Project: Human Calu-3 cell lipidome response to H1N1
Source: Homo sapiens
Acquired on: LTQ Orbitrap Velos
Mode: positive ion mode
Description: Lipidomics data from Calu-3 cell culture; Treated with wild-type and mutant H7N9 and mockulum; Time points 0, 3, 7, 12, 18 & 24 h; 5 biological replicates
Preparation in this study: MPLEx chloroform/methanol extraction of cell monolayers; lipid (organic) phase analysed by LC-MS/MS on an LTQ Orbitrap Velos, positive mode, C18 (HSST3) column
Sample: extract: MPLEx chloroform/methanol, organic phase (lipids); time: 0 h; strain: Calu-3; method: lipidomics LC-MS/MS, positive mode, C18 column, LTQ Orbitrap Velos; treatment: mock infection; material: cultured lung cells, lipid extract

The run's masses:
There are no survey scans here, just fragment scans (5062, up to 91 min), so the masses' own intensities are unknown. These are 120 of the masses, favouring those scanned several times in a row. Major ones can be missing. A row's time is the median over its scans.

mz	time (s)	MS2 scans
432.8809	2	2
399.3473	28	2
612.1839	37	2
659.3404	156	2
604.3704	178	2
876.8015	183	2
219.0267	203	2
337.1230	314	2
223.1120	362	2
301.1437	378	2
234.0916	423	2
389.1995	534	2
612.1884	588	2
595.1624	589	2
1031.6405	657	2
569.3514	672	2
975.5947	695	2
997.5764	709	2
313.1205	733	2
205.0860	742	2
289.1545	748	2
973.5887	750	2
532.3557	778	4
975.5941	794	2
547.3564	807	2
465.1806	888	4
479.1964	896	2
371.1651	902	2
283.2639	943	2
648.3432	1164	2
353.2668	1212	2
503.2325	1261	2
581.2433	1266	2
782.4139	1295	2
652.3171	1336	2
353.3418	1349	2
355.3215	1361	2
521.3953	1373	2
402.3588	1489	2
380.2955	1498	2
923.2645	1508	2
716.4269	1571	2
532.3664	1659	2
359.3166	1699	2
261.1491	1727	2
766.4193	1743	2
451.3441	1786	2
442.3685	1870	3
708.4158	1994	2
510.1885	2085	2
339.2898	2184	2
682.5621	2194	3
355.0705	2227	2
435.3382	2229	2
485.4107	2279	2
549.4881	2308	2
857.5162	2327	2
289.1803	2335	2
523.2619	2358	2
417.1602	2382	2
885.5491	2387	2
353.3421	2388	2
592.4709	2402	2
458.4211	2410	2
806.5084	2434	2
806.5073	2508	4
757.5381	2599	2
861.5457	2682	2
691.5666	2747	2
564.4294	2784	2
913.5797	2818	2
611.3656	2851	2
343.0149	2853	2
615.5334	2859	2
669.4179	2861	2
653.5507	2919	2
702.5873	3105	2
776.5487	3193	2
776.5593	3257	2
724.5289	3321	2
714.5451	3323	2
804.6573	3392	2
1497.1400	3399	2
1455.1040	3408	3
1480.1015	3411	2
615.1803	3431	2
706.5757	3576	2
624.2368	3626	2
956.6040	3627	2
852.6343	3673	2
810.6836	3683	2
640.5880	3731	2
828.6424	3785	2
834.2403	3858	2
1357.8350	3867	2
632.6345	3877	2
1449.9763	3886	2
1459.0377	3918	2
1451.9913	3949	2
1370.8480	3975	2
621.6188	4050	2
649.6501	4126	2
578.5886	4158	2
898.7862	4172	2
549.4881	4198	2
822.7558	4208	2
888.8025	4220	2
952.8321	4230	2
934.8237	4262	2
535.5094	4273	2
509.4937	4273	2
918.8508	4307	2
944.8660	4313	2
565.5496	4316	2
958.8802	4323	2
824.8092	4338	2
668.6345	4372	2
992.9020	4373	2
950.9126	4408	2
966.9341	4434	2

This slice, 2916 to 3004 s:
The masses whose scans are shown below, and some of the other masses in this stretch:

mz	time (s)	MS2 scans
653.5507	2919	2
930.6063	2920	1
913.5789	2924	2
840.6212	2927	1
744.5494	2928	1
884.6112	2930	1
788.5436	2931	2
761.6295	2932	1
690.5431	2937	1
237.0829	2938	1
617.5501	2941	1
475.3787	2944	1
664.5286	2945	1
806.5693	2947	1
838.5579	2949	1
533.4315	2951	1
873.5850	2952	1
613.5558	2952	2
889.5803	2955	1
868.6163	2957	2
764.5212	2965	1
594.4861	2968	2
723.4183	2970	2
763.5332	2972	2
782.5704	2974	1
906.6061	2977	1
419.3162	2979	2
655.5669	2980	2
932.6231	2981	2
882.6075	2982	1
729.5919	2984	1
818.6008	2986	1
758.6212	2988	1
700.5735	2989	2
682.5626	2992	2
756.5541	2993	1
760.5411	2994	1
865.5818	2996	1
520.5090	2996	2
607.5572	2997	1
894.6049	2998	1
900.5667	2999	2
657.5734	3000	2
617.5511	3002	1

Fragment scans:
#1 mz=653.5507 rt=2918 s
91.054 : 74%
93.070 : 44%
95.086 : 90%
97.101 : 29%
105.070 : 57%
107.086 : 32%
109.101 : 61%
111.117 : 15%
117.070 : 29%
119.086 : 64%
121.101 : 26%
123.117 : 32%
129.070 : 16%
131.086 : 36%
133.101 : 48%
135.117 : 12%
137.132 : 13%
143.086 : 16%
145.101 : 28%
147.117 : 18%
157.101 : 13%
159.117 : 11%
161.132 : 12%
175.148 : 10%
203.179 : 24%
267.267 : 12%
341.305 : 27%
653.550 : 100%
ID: The ion is C43H73O4+. Class: Glycerolipids.
Peak formulas, by exact mass: 91.054 = C7H7+ | 93.070 = C7H9+ | 95.086 = C7H11+ | 97.101 = C7H13+ | 105.070 = C8H9+ | 107.086 = C8H11+ | 109.101 = C8H13+ | 111.117 = C8H15+ | 117.070 = C9H9+ | 119.086 = C9H11+ | 121.101 = C9H13+ | 123.117 = C9H15+ | 129.070 = C10H9+ | 131.086 = C10H11+ | 133.101 = C10H13+ | 135.117 = C10H15+ | 137.132 = C10H17+ | 143.086 = C11H11+ | 145.101 = C11H13+ | 147.117 = C11H15+ | 157.101 = C12H13+ | 159.117 = C12H15+ | 161.132 = C12H17+ | 175.148 = C13H19+ | 203.179 = C15H23+ | 341.305 = C21H41O3+ | 653.550 = C43H73O4+ (precursor)

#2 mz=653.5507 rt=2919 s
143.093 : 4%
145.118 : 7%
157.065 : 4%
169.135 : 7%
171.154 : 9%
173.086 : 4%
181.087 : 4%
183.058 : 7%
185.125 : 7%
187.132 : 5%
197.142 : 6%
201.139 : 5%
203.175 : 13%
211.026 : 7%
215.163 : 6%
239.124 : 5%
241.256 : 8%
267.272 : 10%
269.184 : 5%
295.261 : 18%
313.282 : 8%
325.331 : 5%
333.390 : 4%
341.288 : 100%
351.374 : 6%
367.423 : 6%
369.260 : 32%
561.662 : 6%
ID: The ion is C43H73O4+. A better scan would help confirm this. Much of the strong signal is not assigned to this ion.

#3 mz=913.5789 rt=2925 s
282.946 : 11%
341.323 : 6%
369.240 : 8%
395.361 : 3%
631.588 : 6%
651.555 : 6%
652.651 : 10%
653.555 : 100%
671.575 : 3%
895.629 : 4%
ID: Ion formula probably C49H86O13P+.

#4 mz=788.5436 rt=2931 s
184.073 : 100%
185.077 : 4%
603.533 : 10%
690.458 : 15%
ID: Likely formula C42H78NO10P ([M+H]+, ion C42H79NO10P+). Class: Glycerophospholipids. A better scan would help confirm this.
Peak formulas, by exact mass: 184.073 = C5H15NO4P+ | 603.533 = C39H71O4+ loss of C3H8NO6P

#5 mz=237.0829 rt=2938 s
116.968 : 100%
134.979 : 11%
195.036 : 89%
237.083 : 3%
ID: Reads as inorganic or metal-containing ion.

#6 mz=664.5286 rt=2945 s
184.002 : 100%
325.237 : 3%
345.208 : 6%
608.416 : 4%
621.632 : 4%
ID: Ion formula probably C36H75NO7P+.

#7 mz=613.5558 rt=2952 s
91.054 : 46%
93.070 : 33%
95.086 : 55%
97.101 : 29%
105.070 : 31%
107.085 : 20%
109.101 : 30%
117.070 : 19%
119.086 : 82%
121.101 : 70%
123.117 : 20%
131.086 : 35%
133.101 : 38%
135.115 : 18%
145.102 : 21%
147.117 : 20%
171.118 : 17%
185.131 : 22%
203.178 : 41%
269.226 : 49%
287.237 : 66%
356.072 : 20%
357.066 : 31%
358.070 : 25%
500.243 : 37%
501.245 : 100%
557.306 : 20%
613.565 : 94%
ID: Ion formula probably C41H73O3+.
Ranked candidates for C41H72O3 [M+H]+: CCCCCC=CCC=CCC=CCC=CCCCC(=O)OC(=O)CCCCCCCCCCCCCCCCCCCC (in silico) (9%) | CCCCCC=CCC=CCC=CCC=CCCCC(=O)OCC(=O)CCCCCCCCCCCCCCCCCCC (in silico) (3%) | CCCCCC=CCC=CCC=CCC=CCCCC(=O)OCCCCCCCCCCCCCCCCCCCCC=O (in silico) (3%) | other (85%)
Peak formulas, by exact mass: 91.054 = C7H7+ | 93.070 = C7H9+ | 95.086 = C7H11+ | 97.101 = C7H13+ | 105.070 = C8H9+ | 107.085 = C8H11+ | 109.101 = C8H13+ | 117.070 = C9H9+ | 119.086 = C9H11+ | 121.101 = C9H13+ | 123.117 = C9H15+ | 131.086 = C10H11+ | 133.101 = C10H13+ | 145.102 = C11H13+ | 147.117 = C11H15+ | 171.118 = C13H15+ | 269.226 = C20H29+ | 287.237 = C20H31O+

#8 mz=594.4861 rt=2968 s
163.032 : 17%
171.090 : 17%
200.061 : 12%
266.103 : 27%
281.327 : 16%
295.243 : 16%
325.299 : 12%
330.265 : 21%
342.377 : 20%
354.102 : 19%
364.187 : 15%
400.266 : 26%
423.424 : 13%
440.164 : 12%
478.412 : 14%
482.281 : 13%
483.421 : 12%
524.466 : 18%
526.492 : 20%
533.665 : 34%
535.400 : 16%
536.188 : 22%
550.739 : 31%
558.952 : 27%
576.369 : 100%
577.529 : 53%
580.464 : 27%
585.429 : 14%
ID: The ion is C32H69NO6P+. A better scan would help confirm this.

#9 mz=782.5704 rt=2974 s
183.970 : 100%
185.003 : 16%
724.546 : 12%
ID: Ion formula probably C44H81NO8P+. Much of the strong signal is not assigned to this ion.

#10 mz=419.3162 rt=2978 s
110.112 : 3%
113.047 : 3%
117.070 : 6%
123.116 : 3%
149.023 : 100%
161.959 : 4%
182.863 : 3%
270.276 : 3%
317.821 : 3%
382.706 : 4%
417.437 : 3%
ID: Likely formula C26H42O4 ([M+H]+, ion C26H43O4+).
Ranked candidates for C26H42O4 [M+H]+: Diisononyl phthalate, CC(C)CCCCCCOC(=O)c1ccccc1C(=O)OCCCCCCC(C)C (13%) | Octyl decyl phthalate, CCCCCCCCCCOC(=O)c1ccccc1C(=O)OCCCCCCCC (6%) | 2-O-(5-methylhexyl) 1-O-undecyl benzene-1,2-dicarboxylate, CCCCCCCCCCCOC(=O)c1ccccc1C(=O)OCCCCC(C)C (5%) | 1-O-dodecyl 2-O-(4-methylpentyl) benzene-1,2-dicarboxylate, CCCCCCCCCCCCOC(=O)c1ccccc1C(=O)OCCCC(C)C (5%) | Dinonyl phthalate, CCCCCCCCCOC(=O)c1ccccc1C(=O)OCCCCCCCCC (4%) | other (67%)
Peak formulas, by exact mass: 117.070 = C9H9+ | 149.023 = C8H5O3+

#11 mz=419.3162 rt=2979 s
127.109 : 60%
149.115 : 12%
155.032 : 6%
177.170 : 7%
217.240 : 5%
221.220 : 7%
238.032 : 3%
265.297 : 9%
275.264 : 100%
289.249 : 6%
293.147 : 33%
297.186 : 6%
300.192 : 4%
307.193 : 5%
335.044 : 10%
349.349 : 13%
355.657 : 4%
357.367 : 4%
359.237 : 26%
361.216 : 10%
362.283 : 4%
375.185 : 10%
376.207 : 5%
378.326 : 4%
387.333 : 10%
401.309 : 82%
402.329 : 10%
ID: Ion formula probably C26H43O4+.

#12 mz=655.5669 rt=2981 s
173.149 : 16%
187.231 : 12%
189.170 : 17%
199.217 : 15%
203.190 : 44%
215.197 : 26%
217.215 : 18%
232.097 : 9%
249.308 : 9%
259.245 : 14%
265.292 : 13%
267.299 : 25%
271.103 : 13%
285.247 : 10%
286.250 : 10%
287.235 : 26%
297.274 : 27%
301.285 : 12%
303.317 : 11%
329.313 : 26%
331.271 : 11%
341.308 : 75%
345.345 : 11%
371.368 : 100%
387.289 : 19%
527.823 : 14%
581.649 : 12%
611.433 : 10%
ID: Ion formula probably C43H75O4+.

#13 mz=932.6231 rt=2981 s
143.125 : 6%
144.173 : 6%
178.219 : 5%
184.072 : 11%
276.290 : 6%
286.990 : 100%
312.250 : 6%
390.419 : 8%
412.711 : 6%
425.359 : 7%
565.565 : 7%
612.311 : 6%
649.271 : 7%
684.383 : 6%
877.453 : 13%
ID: Probably PI 40:4, C49H87O13P, as [M+NH4]+.

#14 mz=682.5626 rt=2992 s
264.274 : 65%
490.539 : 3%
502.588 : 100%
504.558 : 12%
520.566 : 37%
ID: Ion formula probably C40H76NO7+. Much of the strong signal is not assigned to this ion.

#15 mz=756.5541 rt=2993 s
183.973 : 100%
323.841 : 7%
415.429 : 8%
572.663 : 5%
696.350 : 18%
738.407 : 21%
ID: Ion formula probably C42H79NO8P+. A better scan would help confirm this. Much of the strong signal is not assigned to this ion.

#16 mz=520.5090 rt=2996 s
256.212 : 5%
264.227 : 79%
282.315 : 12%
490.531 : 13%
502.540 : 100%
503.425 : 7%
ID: The ion is C34H66NO2+. A better scan would help confirm this. Much of the strong signal is not assigned to this ion.

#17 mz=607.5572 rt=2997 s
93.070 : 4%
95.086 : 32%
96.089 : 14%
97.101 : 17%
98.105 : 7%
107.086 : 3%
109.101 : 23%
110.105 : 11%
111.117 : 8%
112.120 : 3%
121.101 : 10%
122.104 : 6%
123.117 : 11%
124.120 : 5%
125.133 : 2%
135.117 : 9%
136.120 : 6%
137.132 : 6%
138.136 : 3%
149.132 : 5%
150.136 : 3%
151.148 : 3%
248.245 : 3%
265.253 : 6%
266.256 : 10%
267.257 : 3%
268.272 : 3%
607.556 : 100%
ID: Ion formula probably C39H73O4+.

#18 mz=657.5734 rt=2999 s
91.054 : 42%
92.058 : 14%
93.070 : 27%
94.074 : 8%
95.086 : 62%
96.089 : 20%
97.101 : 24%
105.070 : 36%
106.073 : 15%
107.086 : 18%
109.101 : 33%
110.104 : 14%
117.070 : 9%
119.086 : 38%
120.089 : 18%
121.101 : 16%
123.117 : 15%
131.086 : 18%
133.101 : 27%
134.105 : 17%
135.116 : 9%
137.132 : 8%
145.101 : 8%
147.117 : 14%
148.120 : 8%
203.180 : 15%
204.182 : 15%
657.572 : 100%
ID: Ion formula probably C43H75O4+.

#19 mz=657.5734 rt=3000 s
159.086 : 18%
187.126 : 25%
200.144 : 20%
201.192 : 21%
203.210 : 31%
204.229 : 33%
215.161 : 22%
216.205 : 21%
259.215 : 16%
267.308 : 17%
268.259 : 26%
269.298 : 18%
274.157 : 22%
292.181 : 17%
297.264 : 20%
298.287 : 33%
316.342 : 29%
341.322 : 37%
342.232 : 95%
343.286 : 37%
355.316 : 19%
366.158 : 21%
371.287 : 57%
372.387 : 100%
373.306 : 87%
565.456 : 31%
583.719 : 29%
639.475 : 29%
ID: Ion formula probably C43H75O4+. What was isolated is the M+2 isotope of that ion.

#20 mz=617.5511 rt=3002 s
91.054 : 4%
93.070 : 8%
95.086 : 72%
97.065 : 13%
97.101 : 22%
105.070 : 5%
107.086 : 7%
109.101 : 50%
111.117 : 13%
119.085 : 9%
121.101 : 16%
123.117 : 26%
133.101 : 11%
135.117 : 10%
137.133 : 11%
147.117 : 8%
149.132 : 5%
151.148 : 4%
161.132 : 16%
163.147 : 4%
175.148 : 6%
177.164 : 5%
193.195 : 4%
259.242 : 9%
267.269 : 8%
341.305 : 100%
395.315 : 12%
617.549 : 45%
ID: Ion formula probably C40H73O4+.
Peak formulas, by exact mass: 91.054 = C7H7+ | 93.070 = C7H9+ | 95.086 = C7H11+ | 97.065 = C6H9O+ | 97.101 = C7H13+ | 105.070 = C8H9+ | 107.086 = C8H11+ | 109.101 = C8H13+ | 111.117 = C8H15+ | 119.085 = C9H11+ | 121.101 = C9H13+ | 123.117 = C9H15+ | 133.101 = C10H13+ | 135.117 = C10H15+ | 137.133 = C10H17+ | 147.117 = C11H15+ | 149.132 = C11H17+ | 161.132 = C12H17+ | 175.148 = C13H19+ | 177.164 = C13H21+ | 193.195 = C14H25+ | 259.242 = C19H31+ | 267.269 = C18H35O+ | 341.305 = C21H41O3+ | 395.315 = C24H43O4+ | 617.549 = C40H73O4+ (precursor)

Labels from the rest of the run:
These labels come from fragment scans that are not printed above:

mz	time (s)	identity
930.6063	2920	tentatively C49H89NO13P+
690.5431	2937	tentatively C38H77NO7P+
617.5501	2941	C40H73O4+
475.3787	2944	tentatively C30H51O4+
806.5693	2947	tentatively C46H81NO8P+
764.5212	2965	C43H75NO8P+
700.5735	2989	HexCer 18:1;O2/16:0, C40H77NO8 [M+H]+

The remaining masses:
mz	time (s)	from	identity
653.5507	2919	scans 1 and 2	C43H73O4+
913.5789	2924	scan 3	tentatively C49H86O13P+
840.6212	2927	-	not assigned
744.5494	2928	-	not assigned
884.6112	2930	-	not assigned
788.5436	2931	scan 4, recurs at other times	probably C42H78NO10P [M+H]+ (perhaps background, or a peak's tail)
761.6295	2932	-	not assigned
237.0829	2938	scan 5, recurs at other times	probably an inorganic or metal-containing ion (perhaps background, or a peak's tail)
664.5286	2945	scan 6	tentatively C36H75NO7P+
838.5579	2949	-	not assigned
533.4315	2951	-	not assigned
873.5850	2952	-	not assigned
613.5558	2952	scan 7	tentatively C41H73O3+
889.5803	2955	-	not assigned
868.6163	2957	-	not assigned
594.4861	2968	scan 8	probably C32H69NO6P+
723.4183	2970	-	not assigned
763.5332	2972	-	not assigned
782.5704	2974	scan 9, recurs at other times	tentatively C44H81NO8P+ (the spectrum may be mixed) (perhaps background, or a peak's tail)
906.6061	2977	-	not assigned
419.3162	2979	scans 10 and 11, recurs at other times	probably C26H42O4 [M+H]+ (perhaps background, or a peak's tail)
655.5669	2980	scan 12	tentatively C43H75O4+
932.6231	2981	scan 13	likely PI 40:4, C49H87O13P [M+NH4]+
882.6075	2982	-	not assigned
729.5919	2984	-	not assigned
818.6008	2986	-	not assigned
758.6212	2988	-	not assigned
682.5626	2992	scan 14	tentatively C40H76NO7+ (the spectrum may be mixed)
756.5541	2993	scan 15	tentatively C42H79NO8P+ (the spectrum may be mixed)
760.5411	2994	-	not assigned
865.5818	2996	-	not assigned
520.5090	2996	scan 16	probably C34H66NO2+ (the spectrum may be mixed)
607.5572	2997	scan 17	perhaps an isotope peak of C39H73O4+
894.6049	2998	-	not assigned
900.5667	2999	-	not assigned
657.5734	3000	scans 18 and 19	perhaps an isotope peak of C43H75O4+
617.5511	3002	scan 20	tentatively C40H73O4+